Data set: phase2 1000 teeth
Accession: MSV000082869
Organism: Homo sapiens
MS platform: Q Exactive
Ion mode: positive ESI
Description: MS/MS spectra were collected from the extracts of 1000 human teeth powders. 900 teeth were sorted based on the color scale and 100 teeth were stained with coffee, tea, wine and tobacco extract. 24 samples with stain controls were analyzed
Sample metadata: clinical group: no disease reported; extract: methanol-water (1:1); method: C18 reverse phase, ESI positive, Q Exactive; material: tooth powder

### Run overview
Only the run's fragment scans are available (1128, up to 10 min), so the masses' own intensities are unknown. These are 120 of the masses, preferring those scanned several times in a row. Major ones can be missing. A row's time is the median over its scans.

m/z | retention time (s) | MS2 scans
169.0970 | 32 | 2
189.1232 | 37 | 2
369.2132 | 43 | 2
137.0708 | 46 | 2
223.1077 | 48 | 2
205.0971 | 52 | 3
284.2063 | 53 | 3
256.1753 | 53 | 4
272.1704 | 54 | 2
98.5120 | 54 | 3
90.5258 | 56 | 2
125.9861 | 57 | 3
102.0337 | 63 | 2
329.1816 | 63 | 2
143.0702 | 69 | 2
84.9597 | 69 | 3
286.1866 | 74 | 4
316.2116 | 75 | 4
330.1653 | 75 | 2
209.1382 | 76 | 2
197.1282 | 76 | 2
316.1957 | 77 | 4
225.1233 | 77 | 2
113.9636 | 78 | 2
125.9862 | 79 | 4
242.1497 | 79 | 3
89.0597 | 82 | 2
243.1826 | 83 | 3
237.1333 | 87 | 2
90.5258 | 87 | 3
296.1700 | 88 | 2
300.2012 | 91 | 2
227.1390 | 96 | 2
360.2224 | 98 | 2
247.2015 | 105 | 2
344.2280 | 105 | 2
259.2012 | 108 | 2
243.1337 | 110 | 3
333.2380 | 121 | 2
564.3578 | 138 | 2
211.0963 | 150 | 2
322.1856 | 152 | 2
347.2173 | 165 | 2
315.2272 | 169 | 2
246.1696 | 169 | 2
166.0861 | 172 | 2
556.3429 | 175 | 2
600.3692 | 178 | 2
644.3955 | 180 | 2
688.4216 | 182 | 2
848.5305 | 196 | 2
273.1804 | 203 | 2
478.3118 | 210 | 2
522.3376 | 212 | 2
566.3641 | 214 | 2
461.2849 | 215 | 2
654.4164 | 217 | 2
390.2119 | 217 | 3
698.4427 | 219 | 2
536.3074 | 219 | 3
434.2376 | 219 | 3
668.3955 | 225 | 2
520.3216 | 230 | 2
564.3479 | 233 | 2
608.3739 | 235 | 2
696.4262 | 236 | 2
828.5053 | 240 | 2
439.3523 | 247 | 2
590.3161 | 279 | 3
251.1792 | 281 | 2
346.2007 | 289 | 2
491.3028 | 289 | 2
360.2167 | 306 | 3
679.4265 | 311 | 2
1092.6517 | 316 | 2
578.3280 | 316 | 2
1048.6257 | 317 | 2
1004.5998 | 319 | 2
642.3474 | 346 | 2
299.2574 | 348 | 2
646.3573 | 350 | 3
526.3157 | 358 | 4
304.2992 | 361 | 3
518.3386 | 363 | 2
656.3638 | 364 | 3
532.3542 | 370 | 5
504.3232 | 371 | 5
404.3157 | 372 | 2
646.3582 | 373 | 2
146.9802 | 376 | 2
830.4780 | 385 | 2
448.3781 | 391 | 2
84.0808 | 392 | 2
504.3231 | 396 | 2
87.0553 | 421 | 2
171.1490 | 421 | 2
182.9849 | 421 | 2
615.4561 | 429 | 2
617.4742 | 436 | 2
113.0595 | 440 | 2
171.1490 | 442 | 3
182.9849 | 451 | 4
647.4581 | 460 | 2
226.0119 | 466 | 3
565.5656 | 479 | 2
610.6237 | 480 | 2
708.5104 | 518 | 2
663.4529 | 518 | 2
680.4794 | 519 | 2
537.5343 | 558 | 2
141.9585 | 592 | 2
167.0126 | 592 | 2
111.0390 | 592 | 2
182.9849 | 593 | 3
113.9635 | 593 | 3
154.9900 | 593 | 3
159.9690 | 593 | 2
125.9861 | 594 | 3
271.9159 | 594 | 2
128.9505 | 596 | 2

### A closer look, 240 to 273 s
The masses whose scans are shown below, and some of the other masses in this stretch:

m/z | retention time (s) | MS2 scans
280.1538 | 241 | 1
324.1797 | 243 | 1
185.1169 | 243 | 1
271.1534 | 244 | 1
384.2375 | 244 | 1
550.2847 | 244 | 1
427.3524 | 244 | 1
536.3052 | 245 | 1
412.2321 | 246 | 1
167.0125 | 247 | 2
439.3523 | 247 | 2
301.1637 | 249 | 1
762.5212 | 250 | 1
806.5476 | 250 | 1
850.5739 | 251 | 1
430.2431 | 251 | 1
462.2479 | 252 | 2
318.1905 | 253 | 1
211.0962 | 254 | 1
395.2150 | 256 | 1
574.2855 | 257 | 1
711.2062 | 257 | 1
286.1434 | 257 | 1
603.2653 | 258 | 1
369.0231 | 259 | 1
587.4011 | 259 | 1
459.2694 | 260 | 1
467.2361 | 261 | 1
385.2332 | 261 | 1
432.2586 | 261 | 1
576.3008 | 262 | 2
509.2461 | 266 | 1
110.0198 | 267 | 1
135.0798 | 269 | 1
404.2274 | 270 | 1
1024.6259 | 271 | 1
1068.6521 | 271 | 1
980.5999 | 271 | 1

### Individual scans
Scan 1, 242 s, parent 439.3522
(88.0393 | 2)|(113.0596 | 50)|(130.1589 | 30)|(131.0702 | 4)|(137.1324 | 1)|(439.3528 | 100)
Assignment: Best ion formula, uncertain: C25H47N2O4+.
Peaks: 439.3528 precursor | 131.0702 C6H11O3+ | 130.1589 C8H20N+ | 113.0596 C6H9O2+

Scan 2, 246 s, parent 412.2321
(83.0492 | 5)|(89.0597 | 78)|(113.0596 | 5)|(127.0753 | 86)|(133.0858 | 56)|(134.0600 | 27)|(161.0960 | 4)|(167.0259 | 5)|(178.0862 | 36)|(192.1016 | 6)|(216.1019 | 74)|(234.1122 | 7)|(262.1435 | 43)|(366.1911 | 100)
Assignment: C21H34NO7+; most likely C21H33NO7 as [M+H]+. No structure assigned.
Peaks: 366.1911 C19H28NO6+ (C2H6O lost) | 262.1435 C15H20NO3+ | 234.1122 C13H16NO3+ | 216.1019 C13H14NO2+ | 192.1016 C11H14NO2+ | 178.0862 C10H12NO2+ | 134.0600 C8H8NO+ | 133.0858 C6H13O3+ | 127.0753 C7H11O2+ | 113.0596 C6H9O2+ | 89.0597 C4H9O2+ | 83.0492 C5H7O+

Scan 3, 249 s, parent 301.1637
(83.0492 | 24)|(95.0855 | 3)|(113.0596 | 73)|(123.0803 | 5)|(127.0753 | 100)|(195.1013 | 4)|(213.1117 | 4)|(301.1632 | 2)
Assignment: C15H25O6+; most likely C15H24O6 as [M+H]+. No structure assigned.
Ranked candidates for C15H24O6 [M+H]+: C=C(C)C(=O)OCCOCCOCCOC(=O)C(C)=CC (in silico) 20% | not listed 80%
Peaks: 301.1632 precursor | 213.1117 C11H17O4+ (C4H8O2 lost) | 195.1013 C11H15O3+ | 127.0753 C7H11O2+ | 123.0803 C8H11O+ | 113.0596 C6H9O2+ | 83.0492 C5H7O+

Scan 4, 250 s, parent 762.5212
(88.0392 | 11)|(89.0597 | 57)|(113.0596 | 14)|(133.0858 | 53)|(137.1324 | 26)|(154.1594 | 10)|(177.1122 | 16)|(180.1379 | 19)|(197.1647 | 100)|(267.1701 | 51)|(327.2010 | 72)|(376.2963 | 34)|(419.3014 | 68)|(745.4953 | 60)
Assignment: Neutral losses: NH3 to 745.4953. Low-mass fragments fit 154.1594 C10H20N+, 137.1324 C10H17+, 133.0858 C6H13O3+, 113.0596 C6H9O2+, 89.0597 C4H9O2+, 88.0392 C3H6NO2+. Formula: undetermined. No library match.

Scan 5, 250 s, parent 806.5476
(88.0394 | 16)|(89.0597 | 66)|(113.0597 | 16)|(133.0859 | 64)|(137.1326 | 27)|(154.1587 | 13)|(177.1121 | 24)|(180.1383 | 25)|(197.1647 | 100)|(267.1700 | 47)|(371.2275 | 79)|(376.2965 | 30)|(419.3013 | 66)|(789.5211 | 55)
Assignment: Neutral losses: NH3 to 789.5211. Low-mass fragments fit 154.1587 C10H20N+, 137.1326 C10H17+, 133.0859 C6H13O3+, 113.0597 C6H9O2+, 89.0597 C4H9O2+, 88.0394 C3H6NO2+. Formula: undetermined. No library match.

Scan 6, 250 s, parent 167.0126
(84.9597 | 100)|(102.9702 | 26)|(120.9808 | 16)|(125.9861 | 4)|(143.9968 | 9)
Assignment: Likely inorganic or metal-containing ion.

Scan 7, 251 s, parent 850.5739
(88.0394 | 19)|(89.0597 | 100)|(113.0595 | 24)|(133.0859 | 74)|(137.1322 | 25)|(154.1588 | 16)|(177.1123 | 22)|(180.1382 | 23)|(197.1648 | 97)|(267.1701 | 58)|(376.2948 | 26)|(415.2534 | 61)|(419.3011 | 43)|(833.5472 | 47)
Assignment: Neutral losses: NH3 to 833.5472. Low-mass fragments fit 154.1588 C10H20N+, 137.1322 C10H17+, 133.0859 C6H13O3+, 113.0595 C6H9O2+, 89.0597 C4H9O2+, 88.0394 C3H6NO2+. Formula: undetermined. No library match.

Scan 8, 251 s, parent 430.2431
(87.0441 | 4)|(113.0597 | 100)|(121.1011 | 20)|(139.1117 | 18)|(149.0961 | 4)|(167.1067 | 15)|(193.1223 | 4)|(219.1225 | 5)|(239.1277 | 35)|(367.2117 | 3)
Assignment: C21H36NO8+; most likely C21H32O8 as [M+NH4]+. No structure assigned.
Peaks: 239.1277 C13H19O4+ | 219.1225 C10H19O5+ | 193.1223 C12H17O2+ | 167.1067 C10H15O2+ | 149.0961 C10H13O+ | 139.1117 C9H15O+ | 121.1011 C9H13+ | 113.0597 C6H9O2+ | 87.0441 C4H7O2+

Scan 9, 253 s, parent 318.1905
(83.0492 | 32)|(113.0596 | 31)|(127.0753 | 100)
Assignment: Appears at about the same time as scan 3, and the two masses fit one molecule, C15H24O6, as [M+H]+ there and [M+NH4]+ here. The ion is then C15H28NO6+.
Ranked candidates for C15H24O6 [M+NH4]+: C=C(C)C(=O)OCCOCCOCCOC(=O)C(C)=CC (in silico) 21% | not listed 79%
Peaks: 127.0753 C7H11O2+ | 113.0596 C6H9O2+ | 83.0492 C5H7O+

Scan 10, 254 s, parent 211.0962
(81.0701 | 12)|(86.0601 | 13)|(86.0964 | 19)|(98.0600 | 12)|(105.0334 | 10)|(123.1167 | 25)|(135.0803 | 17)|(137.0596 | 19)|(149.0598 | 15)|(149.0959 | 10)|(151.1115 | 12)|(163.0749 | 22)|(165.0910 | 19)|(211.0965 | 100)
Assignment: Neutral losses: CH2O2 to 165.0910. Low-mass fragments fit 151.1115 C10H15O+, 149.0959 C10H13O+, 135.0803 C9H11O+, 123.1167 C9H15+, 86.0601 C4H8NO+, 81.0701 C6H9+. Formula: undetermined. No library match.

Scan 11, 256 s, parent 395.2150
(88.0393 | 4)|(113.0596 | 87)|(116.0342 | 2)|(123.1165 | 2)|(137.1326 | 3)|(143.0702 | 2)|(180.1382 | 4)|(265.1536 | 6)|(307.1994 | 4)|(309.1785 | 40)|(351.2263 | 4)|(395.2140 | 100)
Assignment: Best ion formula, uncertain: C18H32N2NaO6+.
Peaks: 395.2140 precursor | 351.2263 C17H32N2NaO4+ (CO2 lost) | 309.1785 C14H26N2NaO4+ (C4H6O2 lost) | 307.1994 C15H28N2NaO3+ (C3H4O3 lost) | 265.1536 C14H21N2O3+ | 180.1382 C11H18NO+ | 113.0596 C6H9O2+ | 88.0393 C3H6NO2+

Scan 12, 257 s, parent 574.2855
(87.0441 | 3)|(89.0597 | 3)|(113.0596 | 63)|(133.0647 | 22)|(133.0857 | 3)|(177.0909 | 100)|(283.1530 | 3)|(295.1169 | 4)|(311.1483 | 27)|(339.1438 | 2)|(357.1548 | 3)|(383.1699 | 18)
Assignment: C27H44NO12+; most likely C27H40O12 as [M+NH4]+. No structure assigned. Likely class: Carboxylic acids and derivatives.
Peaks: 383.1699 C19H27O8+ | 311.1483 C16H23O6+ | 177.0909 C11H13O2+ | 133.0647 C9H9O+ | 113.0596 C6H9O2+

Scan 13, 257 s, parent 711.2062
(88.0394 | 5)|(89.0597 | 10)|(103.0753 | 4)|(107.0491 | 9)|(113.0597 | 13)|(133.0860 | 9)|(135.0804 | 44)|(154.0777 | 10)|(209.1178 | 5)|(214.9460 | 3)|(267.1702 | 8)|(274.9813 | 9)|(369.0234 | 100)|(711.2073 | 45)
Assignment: Low-mass fragments fit 135.0804 C9H11O+, 133.0860 C6H13O3+, 113.0597 C6H9O2+, 107.0491 C7H7O+, 89.0597 C4H9O2+, 88.0394 C3H6NO2+. Formula: undetermined. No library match.

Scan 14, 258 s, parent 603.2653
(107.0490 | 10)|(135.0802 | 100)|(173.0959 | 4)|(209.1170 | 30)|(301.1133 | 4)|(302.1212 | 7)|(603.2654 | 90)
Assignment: Formula candidates: C28H43O14+, score 0.54. Top candidate: [M+H]+ of C28H42O14. Under C28H43O14+: fragments: 301.1133 C10H21O10+, 209.1170 C12H17O3+, 135.0802 C9H11O+, 107.0490 C7H7O+. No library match.

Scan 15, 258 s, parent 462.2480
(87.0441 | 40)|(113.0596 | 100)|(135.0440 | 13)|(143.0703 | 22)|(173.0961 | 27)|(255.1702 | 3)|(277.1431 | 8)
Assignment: The ion is C25H36NO7+. Likely class: Benzene and substituted derivatives. This scan alone may not settle the call.
Peaks: 277.1431 C16H21O4+ | 173.0961 C12H13O+ | 143.0703 C7H11O3+ | 135.0440 C8H7O2+ | 113.0596 C6H9O2+ | 87.0441 C4H7O2+

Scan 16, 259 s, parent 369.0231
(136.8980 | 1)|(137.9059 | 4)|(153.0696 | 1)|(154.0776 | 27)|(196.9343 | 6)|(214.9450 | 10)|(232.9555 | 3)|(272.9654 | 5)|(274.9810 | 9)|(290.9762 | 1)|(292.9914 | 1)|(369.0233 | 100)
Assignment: Likely inorganic or metal-containing ion.

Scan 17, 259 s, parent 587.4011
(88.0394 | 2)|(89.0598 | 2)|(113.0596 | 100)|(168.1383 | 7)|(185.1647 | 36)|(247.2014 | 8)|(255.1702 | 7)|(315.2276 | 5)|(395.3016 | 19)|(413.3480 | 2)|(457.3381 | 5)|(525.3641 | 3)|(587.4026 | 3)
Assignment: C29H55N4O8+; most likely C29H54N4O8 as [M+H]+. No structure assigned. Likely class: Carboxylic acids and derivatives.
Peaks: 587.4026 precursor | 457.3381 C23H45N4O5+ | 315.2276 C16H31N2O4+ | 255.1702 C13H23N2O3+ | 247.2014 C12H27N2O3+ | 185.1647 C10H21N2O+ | 168.1383 C10H18NO+ | 113.0596 C6H9O2+

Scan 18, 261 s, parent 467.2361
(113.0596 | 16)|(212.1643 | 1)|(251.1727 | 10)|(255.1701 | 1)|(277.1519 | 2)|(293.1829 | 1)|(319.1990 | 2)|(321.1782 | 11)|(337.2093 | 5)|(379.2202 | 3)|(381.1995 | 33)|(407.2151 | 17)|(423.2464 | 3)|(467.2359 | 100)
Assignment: C21H36N2NaO8+; most likely C21H36N2O8 as [M+Na]+. No structure assigned. Likely class: Carboxylic acids and derivatives.
Peaks: 467.2359 precursor | 423.2464 C20H36N2NaO6+ (CO2 lost) | 407.2151 C19H32N2NaO6+ (C2H4O2 lost) | 381.1995 C17H30N2NaO6+ (C4H6O2 lost) | 379.2202 C18H32N2NaO5+ (C3H4O3 lost) | 337.2093 C16H30N2NaO4+ | 321.1782 C15H26N2NaO4+ | 319.1990 C16H28N2NaO3+ | 277.1519 C13H22N2NaO3+ | 251.1727 C12H24N2NaO2+ | 113.0596 C6H9O2+

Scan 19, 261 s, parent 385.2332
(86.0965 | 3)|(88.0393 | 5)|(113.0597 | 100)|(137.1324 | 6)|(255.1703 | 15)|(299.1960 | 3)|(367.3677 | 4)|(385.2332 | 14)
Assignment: Tentatively C=C(C)C(=O)OCCOC(=O)NC1CC(C)(C)CC(C)(CNC(=O)OC)C1 or a related isomer (C19H32N2O6, [M+H]+). Likely class: Carboxylic acids and derivatives.
Ranked candidates for C19H32N2O6 [M+H]+: C=C(C)C(=O)OCCOC(=O)NC1CC(C)(C)CC(C)(CNC(=O)OC)C1 41% | C=C(C)C(=O)OCCOC(=O)NCC1(C)CC(NC(=O)OC)CC(C)(C)C1 (in silico) 8% | not listed 51%
Peaks: 385.2332 precursor | 255.1703 C13H23N2O3+ | 137.1324 C10H17+ | 113.0597 C6H9O2+ | 88.0393 C3H6NO2+

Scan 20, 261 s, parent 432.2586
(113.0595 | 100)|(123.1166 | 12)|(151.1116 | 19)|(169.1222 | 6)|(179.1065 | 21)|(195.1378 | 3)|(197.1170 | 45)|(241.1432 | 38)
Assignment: Ion C21H38NO8+; neutral C21H34O8, RDBE 5; structure open.
Peaks: 241.1432 C13H21O4+ | 197.1170 C11H17O3+ | 179.1065 C11H15O2+ | 169.1222 C10H17O2+ | 151.1116 C10H15O+ | 123.1166 C9H15+ | 113.0595 C6H9O2+

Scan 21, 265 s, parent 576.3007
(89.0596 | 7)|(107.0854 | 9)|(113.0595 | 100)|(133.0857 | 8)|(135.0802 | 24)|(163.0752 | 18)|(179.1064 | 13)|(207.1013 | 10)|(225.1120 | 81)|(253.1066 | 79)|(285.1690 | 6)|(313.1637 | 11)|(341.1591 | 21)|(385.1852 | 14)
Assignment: C27H46NO12+; most likely C27H42O12 as [M+NH4]+. No structure assigned. Likely class: Carboxylic acids and derivatives.
Peaks: 385.1852 C19H29O8+ | 341.1591 C17H25O7+ | 313.1637 C16H25O6+ | 285.1690 C15H25O5+ | 253.1066 C13H17O5+ | 225.1120 C12H17O4+ | 207.1013 C12H15O3+ | 179.1064 C11H15O2+ | 163.0752 C10H11O2+ | 135.0802 C9H11O+ | 133.0857 C6H13O3+ | 113.0595 C6H9O2+ | 107.0854 C8H11+ | 89.0596 C4H9O2+

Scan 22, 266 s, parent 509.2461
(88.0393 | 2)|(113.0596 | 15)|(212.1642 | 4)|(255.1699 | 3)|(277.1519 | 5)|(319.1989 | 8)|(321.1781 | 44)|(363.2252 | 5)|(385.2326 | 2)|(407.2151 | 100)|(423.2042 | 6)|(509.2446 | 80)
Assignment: C23H38N2NaO9+; most likely C23H38N2O9 as [M+Na]+. No structure assigned.
Peaks: 509.2446 precursor | 407.2151 C19H32N2NaO6+ | 363.2252 C18H32N2NaO4+ | 321.1781 C15H26N2NaO4+ | 319.1989 C16H28N2NaO3+ | 277.1519 C13H22N2NaO3+ | 212.1642 C12H22NO2+ | 113.0596 C6H9O2+

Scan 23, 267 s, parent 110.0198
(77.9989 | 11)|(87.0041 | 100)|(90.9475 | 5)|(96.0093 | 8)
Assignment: Likely inorganic or metal-containing ion. This scan alone may not settle the call.

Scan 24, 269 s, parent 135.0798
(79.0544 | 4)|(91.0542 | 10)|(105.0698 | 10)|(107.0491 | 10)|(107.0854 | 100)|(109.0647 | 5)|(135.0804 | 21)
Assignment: C9H11O+; most likely C9H10O as [M+H]+. No structure assigned. Likely class: Benzene and substituted derivatives.
Ranked candidates for C9H10O [M+H]+: 3,4-Dimethylbenzaldehyde, Cc1ccc(C=O)cc1C 15% | 2,4-Dimethylbenzaldehyde, Cc1ccc(C=O)c(C)c1 7% | 3,5-Dimethylbenzaldehyde, Cc1cc(C)cc(C=O)c1 4% | not listed 74%
Peaks: 135.0804 precursor | 109.0647 C7H9O+ (C2H2 lost) | 107.0854 C8H11+ (CO lost) | 107.0491 C7H7O+ (C2H4 lost) | 105.0698 C8H9+ (CH2O lost) | 91.0542 C7H7+ (C2H4O lost) | 79.0544 C6H7+ (C3H4O lost)

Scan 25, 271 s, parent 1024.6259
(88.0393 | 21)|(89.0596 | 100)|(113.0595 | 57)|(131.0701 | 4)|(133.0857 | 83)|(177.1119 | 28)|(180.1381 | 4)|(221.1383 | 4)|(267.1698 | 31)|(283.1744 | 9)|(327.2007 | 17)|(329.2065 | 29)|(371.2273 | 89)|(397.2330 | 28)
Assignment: Low-mass fragments fit 133.0857 C6H13O3+, 113.0595 C6H9O2+, 89.0596 C4H9O2+, 88.0393 C3H6NO2+. Formula: undetermined. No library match.

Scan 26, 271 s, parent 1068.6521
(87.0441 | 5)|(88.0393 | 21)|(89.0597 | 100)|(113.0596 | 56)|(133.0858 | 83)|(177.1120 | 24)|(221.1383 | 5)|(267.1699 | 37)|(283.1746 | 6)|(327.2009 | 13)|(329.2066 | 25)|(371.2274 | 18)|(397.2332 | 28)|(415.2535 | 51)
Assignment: Low-mass fragments fit 133.0858 C6H13O3+, 113.0596 C6H9O2+, 89.0597 C4H9O2+, 88.0393 C3H6NO2+. Formula: undetermined. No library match.

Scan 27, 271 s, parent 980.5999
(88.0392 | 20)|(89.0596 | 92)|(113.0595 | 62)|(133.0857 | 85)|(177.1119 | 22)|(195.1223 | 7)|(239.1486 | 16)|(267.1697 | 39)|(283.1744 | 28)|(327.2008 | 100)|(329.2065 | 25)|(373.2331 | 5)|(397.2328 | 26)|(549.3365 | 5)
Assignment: Low-mass fragments fit 133.0857 C6H13O3+, 113.0595 C6H9O2+, 89.0596 C4H9O2+, 88.0392 C3H6NO2+. Formula: undetermined. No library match.

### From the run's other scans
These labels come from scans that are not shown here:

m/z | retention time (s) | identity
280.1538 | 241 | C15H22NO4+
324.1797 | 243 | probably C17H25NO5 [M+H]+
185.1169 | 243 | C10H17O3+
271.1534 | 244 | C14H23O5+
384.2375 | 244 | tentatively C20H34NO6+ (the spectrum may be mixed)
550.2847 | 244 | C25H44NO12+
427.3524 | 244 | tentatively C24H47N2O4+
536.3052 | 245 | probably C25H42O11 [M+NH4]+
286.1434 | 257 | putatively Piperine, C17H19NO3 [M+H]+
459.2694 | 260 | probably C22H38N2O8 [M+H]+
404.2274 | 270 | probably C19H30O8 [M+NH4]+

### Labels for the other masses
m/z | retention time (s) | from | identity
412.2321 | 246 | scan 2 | probably C21H33NO7 [M+H]+
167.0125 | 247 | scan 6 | probably an inorganic or metal-containing ion
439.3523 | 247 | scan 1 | tentatively C25H47N2O4+
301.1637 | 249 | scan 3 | probably C15H24O6 [M+H]+
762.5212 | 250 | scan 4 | not assigned
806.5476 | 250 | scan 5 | not assigned
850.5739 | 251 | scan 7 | not assigned
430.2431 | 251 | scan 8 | probably C21H32O8 [M+NH4]+
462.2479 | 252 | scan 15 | probably C25H36NO7+
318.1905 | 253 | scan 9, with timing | probably [M+NH4]+ of the molecule that gives 301.1637 (C15H24O6)
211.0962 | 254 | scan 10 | not assigned
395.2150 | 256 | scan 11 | tentatively C18H32N2NaO6+
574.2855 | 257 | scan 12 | probably C27H40O12 [M+NH4]+
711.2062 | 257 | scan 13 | not assigned
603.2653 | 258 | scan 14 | not assigned
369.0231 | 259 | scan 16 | probably an inorganic or metal-containing ion
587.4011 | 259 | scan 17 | probably C29H54N4O8 [M+H]+
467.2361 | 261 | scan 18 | probably C21H36N2O8 [M+Na]+
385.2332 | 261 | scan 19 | tentatively C=C(C)C(=O)OCCOC(=O)NC1CC(C)(C)CC(C)(CNC(=O)OC)C1 or an isomer, C19H32N2O6 [M+H]+, usually a lab contaminant
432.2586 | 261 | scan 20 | C21H38NO8+
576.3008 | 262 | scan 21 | probably C27H42O12 [M+NH4]+
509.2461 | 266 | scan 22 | probably C23H38N2O9 [M+Na]+
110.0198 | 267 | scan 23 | probably an inorganic or metal-containing ion
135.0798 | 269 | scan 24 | probably C9H10O [M+H]+
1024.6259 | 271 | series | probably an ethoxylated polymer, in a series 44.026 Da apart in neutral mass
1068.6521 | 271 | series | probably an ethoxylated polymer, in a series 44.026 Da apart in neutral mass
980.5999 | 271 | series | probably an ethoxylated polymer, in a series 44.026 Da apart in neutral mass

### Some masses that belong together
- At 249 s, 2 masses probably come from one molecule, C15H24O6: 301.1637 [M+H]+ and 318.1905 [M+NH4]+.